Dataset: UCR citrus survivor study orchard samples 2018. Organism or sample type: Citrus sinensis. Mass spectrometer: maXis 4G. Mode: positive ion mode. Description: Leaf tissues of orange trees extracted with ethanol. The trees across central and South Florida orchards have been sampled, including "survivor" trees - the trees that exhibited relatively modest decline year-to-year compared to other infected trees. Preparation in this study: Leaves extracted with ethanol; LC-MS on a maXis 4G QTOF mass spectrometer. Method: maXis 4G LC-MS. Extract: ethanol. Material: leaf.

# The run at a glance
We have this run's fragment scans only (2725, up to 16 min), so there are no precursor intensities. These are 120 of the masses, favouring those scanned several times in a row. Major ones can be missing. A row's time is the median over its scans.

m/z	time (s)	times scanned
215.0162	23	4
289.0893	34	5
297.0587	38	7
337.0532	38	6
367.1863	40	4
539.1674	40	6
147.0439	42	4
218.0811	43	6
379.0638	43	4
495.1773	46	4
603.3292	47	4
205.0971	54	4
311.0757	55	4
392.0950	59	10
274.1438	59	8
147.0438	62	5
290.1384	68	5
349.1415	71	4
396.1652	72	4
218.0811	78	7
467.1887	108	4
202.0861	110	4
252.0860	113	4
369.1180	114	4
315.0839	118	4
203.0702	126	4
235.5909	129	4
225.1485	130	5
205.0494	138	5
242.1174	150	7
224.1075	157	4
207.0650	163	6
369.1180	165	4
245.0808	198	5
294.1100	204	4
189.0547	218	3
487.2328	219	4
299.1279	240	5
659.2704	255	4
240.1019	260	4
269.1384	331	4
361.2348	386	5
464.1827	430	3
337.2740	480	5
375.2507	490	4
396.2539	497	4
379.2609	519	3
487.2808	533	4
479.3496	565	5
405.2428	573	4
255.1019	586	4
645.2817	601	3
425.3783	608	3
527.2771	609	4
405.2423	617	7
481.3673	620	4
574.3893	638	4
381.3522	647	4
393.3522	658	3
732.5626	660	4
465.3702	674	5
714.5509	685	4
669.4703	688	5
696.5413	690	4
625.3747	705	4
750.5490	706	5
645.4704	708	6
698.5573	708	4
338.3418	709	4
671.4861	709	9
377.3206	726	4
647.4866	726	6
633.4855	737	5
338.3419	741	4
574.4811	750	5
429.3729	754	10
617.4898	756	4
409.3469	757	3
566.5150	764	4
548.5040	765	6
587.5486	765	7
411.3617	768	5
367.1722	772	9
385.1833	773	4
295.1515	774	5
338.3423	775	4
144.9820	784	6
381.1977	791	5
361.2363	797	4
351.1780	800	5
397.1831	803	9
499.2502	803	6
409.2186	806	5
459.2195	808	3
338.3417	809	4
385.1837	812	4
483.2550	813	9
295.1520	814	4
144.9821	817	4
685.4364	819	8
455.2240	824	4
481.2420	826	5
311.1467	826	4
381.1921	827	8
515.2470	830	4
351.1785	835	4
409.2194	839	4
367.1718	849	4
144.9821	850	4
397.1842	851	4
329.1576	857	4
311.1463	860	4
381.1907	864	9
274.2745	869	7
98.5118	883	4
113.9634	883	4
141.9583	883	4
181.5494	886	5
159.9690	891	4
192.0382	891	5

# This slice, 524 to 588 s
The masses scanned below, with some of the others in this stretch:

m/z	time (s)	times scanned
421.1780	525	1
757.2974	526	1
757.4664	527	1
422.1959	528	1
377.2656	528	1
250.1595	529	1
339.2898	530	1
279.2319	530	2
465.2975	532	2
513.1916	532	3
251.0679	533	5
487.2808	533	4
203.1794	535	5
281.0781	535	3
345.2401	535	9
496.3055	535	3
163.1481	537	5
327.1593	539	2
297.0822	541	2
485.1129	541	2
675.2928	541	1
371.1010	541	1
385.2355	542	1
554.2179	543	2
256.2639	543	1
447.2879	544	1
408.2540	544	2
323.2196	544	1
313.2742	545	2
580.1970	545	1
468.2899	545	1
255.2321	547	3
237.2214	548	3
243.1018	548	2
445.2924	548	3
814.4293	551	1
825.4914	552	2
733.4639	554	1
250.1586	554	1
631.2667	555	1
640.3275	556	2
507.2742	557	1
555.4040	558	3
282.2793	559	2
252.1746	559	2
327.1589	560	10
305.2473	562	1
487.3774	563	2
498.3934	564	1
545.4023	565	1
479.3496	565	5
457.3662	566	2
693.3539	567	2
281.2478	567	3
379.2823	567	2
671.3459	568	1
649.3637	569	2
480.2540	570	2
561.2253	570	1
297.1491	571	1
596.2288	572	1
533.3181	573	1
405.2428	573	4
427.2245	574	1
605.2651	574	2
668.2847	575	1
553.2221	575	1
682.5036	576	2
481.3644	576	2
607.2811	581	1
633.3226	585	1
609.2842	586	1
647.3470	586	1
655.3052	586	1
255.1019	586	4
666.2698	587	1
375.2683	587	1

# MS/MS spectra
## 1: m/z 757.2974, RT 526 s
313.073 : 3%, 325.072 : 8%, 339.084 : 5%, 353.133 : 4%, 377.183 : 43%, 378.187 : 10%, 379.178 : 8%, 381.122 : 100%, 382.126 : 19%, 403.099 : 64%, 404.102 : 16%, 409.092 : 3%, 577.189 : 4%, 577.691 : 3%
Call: Best ion formula, uncertain: C34H45N8O10S+. Estimated probability 0.60.

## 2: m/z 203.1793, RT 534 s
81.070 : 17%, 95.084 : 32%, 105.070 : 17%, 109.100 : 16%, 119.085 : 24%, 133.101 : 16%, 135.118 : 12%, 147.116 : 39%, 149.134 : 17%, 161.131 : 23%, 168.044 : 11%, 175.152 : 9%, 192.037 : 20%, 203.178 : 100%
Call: The ion is C15H23+.

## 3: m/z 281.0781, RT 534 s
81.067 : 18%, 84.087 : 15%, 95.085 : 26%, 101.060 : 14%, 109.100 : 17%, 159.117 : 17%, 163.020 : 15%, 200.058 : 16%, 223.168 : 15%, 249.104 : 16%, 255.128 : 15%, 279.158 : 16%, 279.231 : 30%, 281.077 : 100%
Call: Best ion formula, uncertain: C15H14NaO4+.

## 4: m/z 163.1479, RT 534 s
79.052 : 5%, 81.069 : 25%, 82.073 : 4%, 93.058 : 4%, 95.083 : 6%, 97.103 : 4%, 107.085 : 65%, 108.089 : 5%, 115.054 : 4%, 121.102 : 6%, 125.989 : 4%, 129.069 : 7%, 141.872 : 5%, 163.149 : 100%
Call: The ion is C12H19+. This scan alone may not settle the call. Estimated probability 0.98.
Assigned peaks: 163.149 C12H19+ (precursor); 121.102 C9H13+; 107.085 C8H11+; 81.069 C6H9+

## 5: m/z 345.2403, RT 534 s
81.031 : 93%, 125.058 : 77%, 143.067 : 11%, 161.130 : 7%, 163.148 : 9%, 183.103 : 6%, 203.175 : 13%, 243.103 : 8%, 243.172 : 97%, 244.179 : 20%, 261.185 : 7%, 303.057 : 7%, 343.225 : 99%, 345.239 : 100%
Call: The ion is C20H34NaO3+. Estimated probability 0.94.
Assigned peaks: 345.239 C20H34NaO3+ (precursor); 261.185 C17H25O2+; 243.172 C15H24NaO+; 163.148 C12H19+; 125.058 C5H10NaO2+; 81.031 C3H6NaO+
Chance of each structure for C20H34O3 [M+Na]+: CC(C)CC(=O)OC1CC(C)(C)C2CCC3(C)CC12CCC3O: 6%; CC(C)CC(=O)OC1CC2(C)OC(C)(C)C1CC1C(C)CCC12: 6%; CC1=CCC2(C)CCC(O)(C(C)C)C2C(OC(=O)CC(C)C)C1: 4%; none of these: 84%

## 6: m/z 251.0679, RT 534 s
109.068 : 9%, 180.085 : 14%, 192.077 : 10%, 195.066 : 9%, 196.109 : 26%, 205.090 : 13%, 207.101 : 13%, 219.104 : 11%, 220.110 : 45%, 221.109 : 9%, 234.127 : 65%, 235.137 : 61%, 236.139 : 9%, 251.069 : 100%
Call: Best ion formula, uncertain: C14H12NaO3+. This scan alone may not settle the call.

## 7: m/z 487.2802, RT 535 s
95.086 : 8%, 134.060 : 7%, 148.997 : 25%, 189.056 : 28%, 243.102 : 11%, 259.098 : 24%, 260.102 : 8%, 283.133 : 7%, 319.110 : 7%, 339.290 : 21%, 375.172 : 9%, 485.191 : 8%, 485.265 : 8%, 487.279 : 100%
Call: Best ion formula, uncertain: C23H45NaO7P+. This scan alone may not settle the call.

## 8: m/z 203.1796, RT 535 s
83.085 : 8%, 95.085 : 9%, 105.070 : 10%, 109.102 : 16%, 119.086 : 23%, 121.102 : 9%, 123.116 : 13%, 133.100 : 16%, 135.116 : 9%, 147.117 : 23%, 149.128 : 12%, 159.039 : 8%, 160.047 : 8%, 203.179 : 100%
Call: The ion is C15H23+.

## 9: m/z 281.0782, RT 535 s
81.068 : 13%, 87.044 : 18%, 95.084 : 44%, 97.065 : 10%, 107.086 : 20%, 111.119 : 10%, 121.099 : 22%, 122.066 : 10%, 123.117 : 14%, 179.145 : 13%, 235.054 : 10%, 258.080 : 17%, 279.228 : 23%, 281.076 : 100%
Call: Fragments with one fitting formula: 123.117 C9H15+, 107.086 C8H11+, 97.065 C6H9O+, 87.044 C4H7O2+.

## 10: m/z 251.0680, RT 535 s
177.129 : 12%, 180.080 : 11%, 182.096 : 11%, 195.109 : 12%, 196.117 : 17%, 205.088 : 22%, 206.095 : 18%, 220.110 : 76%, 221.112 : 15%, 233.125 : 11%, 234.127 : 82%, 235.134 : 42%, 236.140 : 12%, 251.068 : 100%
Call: Best ion formula, uncertain: C14H12NaO3+. This scan alone may not settle the call.

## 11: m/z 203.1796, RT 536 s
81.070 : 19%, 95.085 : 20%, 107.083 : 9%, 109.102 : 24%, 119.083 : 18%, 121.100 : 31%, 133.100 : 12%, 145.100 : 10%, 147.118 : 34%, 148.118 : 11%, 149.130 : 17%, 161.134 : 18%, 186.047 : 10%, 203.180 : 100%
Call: The ion is C15H23+.

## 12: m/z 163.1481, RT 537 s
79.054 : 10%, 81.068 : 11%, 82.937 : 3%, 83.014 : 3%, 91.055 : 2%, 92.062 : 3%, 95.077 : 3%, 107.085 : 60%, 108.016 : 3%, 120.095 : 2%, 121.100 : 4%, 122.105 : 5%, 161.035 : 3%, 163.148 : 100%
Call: The ion is C12H19+. This scan alone may not settle the call. Estimated probability 0.98.
Assigned peaks: 163.148 C12H19+ (precursor); 107.085 C8H11+; 79.054 C6H7+

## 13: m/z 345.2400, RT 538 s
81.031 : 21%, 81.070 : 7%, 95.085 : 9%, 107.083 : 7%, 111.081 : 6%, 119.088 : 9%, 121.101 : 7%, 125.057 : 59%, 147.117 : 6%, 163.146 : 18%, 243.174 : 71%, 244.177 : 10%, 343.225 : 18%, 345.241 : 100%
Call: Likely formula C20H34O3 ([M+Na]+, ion C20H34NaO3+). Estimated probability 0.80.
Assigned peaks: 345.241 C20H34NaO3+ (precursor); 243.174 C17H23O+; 147.117 C11H15+; 125.057 C5H10NaO2+; 121.101 C9H13+; 111.081 C7H11O+; 95.085 C7H11+; 81.070 C6H9+; 81.031 C3H6NaO+
Chance of each structure for C20H34O3 [M+Na]+: CC(C)CC(=O)OC1CC2(C)OC(C)(C)C1CC1C(C)CCC12: 11%; CC1=CCC2(C)CCC(O)(C(C)C)C2C(OC(=O)CC(C)C)C1: 5%; CCC(C)C(=O)OC(C)(C)C12CC3CC(C1)C(C(C)(C)O)(C3)C2: 4%; none of these: 80%

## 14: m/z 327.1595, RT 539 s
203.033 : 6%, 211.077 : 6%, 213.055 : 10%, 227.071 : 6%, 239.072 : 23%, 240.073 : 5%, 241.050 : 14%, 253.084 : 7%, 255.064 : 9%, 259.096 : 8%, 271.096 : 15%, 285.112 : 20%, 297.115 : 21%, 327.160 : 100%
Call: Likely formula C20H22O4 ([M+H]+, ion C20H23O4+). Estimated probability 0.97.
Assigned peaks: 327.160 C20H23O4+ (precursor); 285.112 C17H17O4+; 271.096 C16H15O4+; 259.096 C15H15O4+; 255.064 C15H11O4+; 241.050 C14H9O4+; 227.071 C14H11O3+; 213.055 C13H9O3+; 203.033 C11H7O4+
Chance of each structure for C20H22O4 [M+H]+: Dentatin, C=CC(C)(C)c1c2c(c(OC)c3ccc(=O)oc13)C=CC(C)(C)O2: 29%; C=CC(C)(C)c1c(OC)c2c(c3ccc(=O)oc13)OC(C)(C)C=C2: 17%; none of these: 54%

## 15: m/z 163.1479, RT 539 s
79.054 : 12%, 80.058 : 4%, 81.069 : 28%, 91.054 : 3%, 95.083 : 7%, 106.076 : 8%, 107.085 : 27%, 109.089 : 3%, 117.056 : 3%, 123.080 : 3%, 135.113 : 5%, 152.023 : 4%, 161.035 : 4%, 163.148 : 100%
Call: The ion is C12H19+. This scan alone may not settle the call. Estimated probability 0.98.
Assigned peaks: 163.148 C12H19+ (precursor); 107.085 C8H11+; 91.054 C7H7+; 81.069 C6H9+; 79.054 C6H7+

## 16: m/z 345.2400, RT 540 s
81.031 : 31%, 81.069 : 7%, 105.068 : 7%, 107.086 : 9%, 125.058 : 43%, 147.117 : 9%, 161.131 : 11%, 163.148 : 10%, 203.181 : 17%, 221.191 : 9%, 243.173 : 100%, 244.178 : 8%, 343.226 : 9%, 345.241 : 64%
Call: Likely formula C20H34O3 ([M+Na]+, ion C20H34NaO3+). Estimated probability 0.82.
Assigned peaks: 345.241 C20H34NaO3+ (precursor); 221.191 C15H25O+; 163.148 C12H19+; 147.117 C11H15+; 125.058 C5H10NaO2+; 107.086 C8H11+; 81.069 C6H9+; 81.031 C3H6NaO+
Chance of each structure for C20H34O3 [M+Na]+: CC(C)CC(=O)OC1CC2(C)OC(C)(C)C1CC1C(C)CCC12: 11%; CC1=CCC2(C)CCC(O)(C(C)C)C2C(OC(=O)CC(C)C)C1: 5%; CCC(C)C(=O)OC(C)(C)C12CC3CC(C1)C(C(C)(C)O)(C3)C2: 4%; none of these: 80%

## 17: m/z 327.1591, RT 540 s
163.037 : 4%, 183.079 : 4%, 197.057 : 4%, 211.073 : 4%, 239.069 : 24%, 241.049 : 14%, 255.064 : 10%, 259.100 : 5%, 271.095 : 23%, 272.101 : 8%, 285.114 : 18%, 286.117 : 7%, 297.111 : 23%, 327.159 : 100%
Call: Likely formula C20H22O4 ([M+H]+, ion C20H23O4+). This scan alone may not settle the call. Estimated probability 0.77.
Assigned peaks: 327.159 C20H23O4+ (precursor); 297.111 C18H17O4+; 271.095 C16H15O4+; 255.064 C15H11O4+; 241.049 C14H9O4+; 239.069 C15H11O3+
Chance of each structure for C20H22O4 [M+H]+: Dentatin, C=CC(C)(C)c1c2c(c(OC)c3ccc(=O)oc13)C=CC(C)(C)O2: 22%; Dehydrodieugenol, C=CCc1cc(OC)c(O)c(-c2cc(CC=C)cc(OC)c2O)c1: 11%; C=CCc1cc(OC)c(O)c(-c2cc(CC=C)c(O)c(OC)c2)c1: 7%; C=CCc1cc(O)c(-c2cc(OC)c(CC=C)cc2O)cc1OC: 5%; none of these: 55%

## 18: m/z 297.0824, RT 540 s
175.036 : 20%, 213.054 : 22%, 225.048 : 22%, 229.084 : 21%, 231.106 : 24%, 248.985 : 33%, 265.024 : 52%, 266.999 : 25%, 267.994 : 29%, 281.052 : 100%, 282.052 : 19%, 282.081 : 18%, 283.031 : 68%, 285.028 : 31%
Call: Unassigned.

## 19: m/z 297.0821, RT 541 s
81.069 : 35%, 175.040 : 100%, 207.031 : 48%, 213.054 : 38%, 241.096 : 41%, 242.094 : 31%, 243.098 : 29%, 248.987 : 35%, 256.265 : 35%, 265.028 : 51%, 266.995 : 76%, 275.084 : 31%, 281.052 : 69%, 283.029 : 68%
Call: Unassigned.

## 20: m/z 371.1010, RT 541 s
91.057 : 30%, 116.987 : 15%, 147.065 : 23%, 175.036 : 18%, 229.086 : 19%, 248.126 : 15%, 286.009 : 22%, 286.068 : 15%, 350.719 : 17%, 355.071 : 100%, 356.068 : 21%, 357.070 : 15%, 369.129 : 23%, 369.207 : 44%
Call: No annotation.

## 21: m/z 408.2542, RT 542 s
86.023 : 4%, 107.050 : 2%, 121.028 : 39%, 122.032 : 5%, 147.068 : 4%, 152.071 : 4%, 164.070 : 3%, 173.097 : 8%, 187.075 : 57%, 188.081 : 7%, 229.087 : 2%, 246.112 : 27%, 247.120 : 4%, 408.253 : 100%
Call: Best ion formula, uncertain: C26H34NO3+. This scan alone may not settle the call. Estimated probability 0.76.
Assigned peaks: 408.253 C26H34NO3+ (precursor); 246.112 C14H16NO3+; 229.087 C14H13O3+; 187.075 C12H11O2+; 173.097 C12H13O+; 164.070 C9H10NO2+; 152.071 C8H10NO2+; 121.028 C7H5O2+; 86.023 C3H4NO2+

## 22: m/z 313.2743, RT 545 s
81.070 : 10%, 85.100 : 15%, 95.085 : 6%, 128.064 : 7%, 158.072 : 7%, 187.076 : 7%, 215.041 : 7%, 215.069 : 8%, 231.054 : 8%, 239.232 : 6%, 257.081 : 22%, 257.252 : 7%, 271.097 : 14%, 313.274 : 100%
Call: Best ion formula, uncertain: C19H37O3+. This scan alone may not settle the call.

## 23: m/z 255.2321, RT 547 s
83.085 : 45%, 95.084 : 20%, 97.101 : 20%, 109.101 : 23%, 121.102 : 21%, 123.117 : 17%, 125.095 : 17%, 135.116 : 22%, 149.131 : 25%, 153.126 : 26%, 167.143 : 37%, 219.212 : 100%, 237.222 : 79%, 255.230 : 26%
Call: The ion is C16H31O2+. This scan alone may not settle the call.

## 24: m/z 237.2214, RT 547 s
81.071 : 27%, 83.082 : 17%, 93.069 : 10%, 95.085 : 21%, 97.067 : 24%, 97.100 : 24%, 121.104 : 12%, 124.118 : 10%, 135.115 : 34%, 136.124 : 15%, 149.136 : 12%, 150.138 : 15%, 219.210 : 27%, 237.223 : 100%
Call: Neutral losses: H2O to 219.210. Fragments with one fitting formula: 95.085 C7H11+, 93.069 C7H9+, 81.071 C6H9+.

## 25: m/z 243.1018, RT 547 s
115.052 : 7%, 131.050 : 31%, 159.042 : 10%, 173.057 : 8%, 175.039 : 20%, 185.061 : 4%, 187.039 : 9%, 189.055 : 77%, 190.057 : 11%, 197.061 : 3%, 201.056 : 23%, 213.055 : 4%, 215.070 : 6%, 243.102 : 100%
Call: The ion is C15H15O3+. This scan alone may not settle the call. Estimated probability 0.97.
Assigned peaks: 243.102 C15H15O3+ (precursor); 215.070 C13H11O3+; 213.055 C13H9O3+; 189.055 C11H9O3+; 187.039 C11H7O3+; 175.039 C10H7O3+; 131.050 C9H7O+
Chance of each structure: Meranzin, COc1ccc2ccc(=O)oc2c1CC(O)C(C)(C)O as [M+H-2H2O]+: 13%; Auraptenol, C=C(C)C(O)Cc1c(OC)ccc2ccc(=O)oc12 as [M+H-H2O]+: 9%; Micromarin F, COc1ccc2ccc(=O)oc2c1CC=C(C)CO as [M+H-H2O]+: 9%; 7-methoxy-8-[(1Z,3E)-penta-1,3-dienyl]chromen-2-one, CC=CC=Cc1c(OC)ccc2ccc(=O)oc12 as [M+H]+: 4%; none of these: 65%

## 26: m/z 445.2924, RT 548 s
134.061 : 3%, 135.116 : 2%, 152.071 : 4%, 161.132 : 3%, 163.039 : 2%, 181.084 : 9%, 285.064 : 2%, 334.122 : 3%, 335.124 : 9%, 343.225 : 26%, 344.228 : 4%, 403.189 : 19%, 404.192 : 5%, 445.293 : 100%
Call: Likely formula C25H42O5 ([M+Na]+, ion C25H42NaO5+).

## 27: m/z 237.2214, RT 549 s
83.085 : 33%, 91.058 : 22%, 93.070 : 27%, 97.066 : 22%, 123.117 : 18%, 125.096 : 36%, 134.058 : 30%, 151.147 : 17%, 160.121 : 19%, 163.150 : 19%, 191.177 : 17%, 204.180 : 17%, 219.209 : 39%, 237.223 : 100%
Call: Fragments with one fitting formula: 123.117 C9H15+, 93.070 C7H9+, 83.085 C6H11+.

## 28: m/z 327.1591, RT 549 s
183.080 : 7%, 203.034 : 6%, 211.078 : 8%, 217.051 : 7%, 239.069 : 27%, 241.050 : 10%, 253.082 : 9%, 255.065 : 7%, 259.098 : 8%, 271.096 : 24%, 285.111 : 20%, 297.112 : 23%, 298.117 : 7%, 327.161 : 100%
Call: Neutral losses: C3H6 to 285.111, C4H8 to 271.096, C5H8 to 259.098. Formula candidates: C20H23O4+, score 0.71. Assuming C20H23O4+: peaks explained: 297.112 C18H17O4+, 285.111 C17H17O4+, 271.096 C16H15O4+, 255.065 C15H11O4+, 241.050 C14H9O4+, 239.069 C15H11O3+, 203.034 C11H7O4+, 183.080 C13H11O+.

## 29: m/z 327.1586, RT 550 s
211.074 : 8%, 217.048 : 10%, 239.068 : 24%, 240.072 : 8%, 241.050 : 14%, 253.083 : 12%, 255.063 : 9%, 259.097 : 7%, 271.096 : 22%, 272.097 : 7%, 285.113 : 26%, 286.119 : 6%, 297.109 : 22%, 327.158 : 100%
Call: The ion is C20H23O4+. This scan alone may not settle the call.

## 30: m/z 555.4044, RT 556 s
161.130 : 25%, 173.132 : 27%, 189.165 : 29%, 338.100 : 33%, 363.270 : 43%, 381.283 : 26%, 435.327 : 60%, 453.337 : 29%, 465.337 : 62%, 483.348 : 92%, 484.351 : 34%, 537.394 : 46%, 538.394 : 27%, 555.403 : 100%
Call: The ion is C35H55O5+.

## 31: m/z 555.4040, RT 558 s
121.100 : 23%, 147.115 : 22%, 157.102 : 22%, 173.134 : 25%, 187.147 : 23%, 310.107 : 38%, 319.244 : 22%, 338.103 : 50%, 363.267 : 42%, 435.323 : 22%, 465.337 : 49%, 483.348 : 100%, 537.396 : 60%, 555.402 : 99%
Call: Best ion formula, uncertain: C35H55O5+. This scan alone may not settle the call. Estimated probability 0.81.
Assigned peaks: 555.402 C35H55O5+ (precursor); 537.396 C35H53O4+; 483.348 C31H47O4+; 465.337 C31H45O3+; 435.323 C30H43O2+; 363.267 C26H35O+

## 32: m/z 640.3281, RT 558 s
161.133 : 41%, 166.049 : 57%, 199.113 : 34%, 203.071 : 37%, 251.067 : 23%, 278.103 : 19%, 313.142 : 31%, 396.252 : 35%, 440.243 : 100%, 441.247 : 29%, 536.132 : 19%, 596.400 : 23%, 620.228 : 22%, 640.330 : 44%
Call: Fragments with one fitting formula: 161.133 C12H17+.

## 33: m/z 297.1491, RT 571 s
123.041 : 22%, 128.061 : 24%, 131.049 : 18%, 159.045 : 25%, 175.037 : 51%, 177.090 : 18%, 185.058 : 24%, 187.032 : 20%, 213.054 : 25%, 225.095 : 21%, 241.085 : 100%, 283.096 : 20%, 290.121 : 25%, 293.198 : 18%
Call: Best ion formula, uncertain: C19H21O3+.

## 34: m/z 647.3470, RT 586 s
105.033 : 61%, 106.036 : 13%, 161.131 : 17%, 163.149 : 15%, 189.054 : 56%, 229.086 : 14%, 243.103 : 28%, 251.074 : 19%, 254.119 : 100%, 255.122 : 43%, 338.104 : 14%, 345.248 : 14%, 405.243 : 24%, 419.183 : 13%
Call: Unknown.

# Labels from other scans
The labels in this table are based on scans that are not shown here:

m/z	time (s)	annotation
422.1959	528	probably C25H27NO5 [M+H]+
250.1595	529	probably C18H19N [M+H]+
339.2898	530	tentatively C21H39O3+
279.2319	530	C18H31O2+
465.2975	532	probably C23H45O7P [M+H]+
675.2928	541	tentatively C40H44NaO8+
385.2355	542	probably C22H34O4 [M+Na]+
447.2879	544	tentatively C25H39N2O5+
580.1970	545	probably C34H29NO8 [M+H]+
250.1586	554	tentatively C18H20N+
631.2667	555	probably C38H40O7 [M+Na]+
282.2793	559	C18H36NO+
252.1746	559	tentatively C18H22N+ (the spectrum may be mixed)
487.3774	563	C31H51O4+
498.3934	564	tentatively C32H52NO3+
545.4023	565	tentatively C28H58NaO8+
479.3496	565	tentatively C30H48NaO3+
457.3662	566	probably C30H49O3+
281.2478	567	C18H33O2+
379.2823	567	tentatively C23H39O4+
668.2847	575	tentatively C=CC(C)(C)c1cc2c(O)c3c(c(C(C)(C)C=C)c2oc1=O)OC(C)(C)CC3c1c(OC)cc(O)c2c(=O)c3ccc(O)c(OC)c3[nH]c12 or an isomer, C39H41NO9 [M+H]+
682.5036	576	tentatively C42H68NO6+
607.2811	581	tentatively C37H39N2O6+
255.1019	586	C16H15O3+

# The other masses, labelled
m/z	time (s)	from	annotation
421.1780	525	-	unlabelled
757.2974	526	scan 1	tentatively C34H45N8O10S+
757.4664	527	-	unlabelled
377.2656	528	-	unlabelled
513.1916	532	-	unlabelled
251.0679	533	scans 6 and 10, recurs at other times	tentatively C14H12NaO3+ (perhaps background, or a peak's tail)
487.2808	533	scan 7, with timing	probably [M+Na]+ of the molecule that gives 465.2975 (C23H45O7P)
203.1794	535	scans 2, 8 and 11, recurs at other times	probably C15H23+ (perhaps background, or a peak's tail)
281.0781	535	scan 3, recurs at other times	tentatively C15H14NaO4+ (perhaps background, or a peak's tail)
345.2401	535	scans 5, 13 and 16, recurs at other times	probably C20H34O3 [M+Na]+ (perhaps background, or a peak's tail)
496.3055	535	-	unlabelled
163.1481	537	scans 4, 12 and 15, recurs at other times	probably C12H19+ (perhaps background, or a peak's tail)
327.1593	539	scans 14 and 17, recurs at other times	probably C20H22O4 [M+H]+ (perhaps background, or a peak's tail)
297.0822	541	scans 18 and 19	unlabelled
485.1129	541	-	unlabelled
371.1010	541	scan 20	unlabelled
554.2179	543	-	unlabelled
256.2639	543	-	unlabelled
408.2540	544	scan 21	tentatively C26H34NO3+
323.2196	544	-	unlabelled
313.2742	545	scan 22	tentatively C19H37O3+
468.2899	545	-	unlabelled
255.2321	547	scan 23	probably C16H31O2+
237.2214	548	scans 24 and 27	unlabelled
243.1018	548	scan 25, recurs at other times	probably C15H15O3+ (perhaps background, or a peak's tail)
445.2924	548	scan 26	probably C25H42O5 [M+Na]+
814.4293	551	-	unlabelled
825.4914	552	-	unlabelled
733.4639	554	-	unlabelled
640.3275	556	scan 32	unlabelled
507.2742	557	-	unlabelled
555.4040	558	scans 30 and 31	probably C35H55O5+
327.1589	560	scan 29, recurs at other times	probably C20H23O4+ (perhaps background, or a peak's tail)
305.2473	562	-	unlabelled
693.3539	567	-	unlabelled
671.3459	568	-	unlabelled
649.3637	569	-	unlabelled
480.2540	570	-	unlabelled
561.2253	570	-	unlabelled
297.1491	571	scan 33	tentatively C19H21O3+
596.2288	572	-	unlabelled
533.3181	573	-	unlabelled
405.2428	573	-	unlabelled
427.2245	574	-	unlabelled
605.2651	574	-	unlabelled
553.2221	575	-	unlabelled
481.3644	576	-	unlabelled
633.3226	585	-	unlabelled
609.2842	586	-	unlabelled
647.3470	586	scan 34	unlabelled
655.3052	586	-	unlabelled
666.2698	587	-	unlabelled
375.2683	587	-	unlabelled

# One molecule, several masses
- At 532 s, 2 masses probably come from one molecule, C23H45O7P: 465.2975 [M+H]+ and 487.2808 [M+Na]+.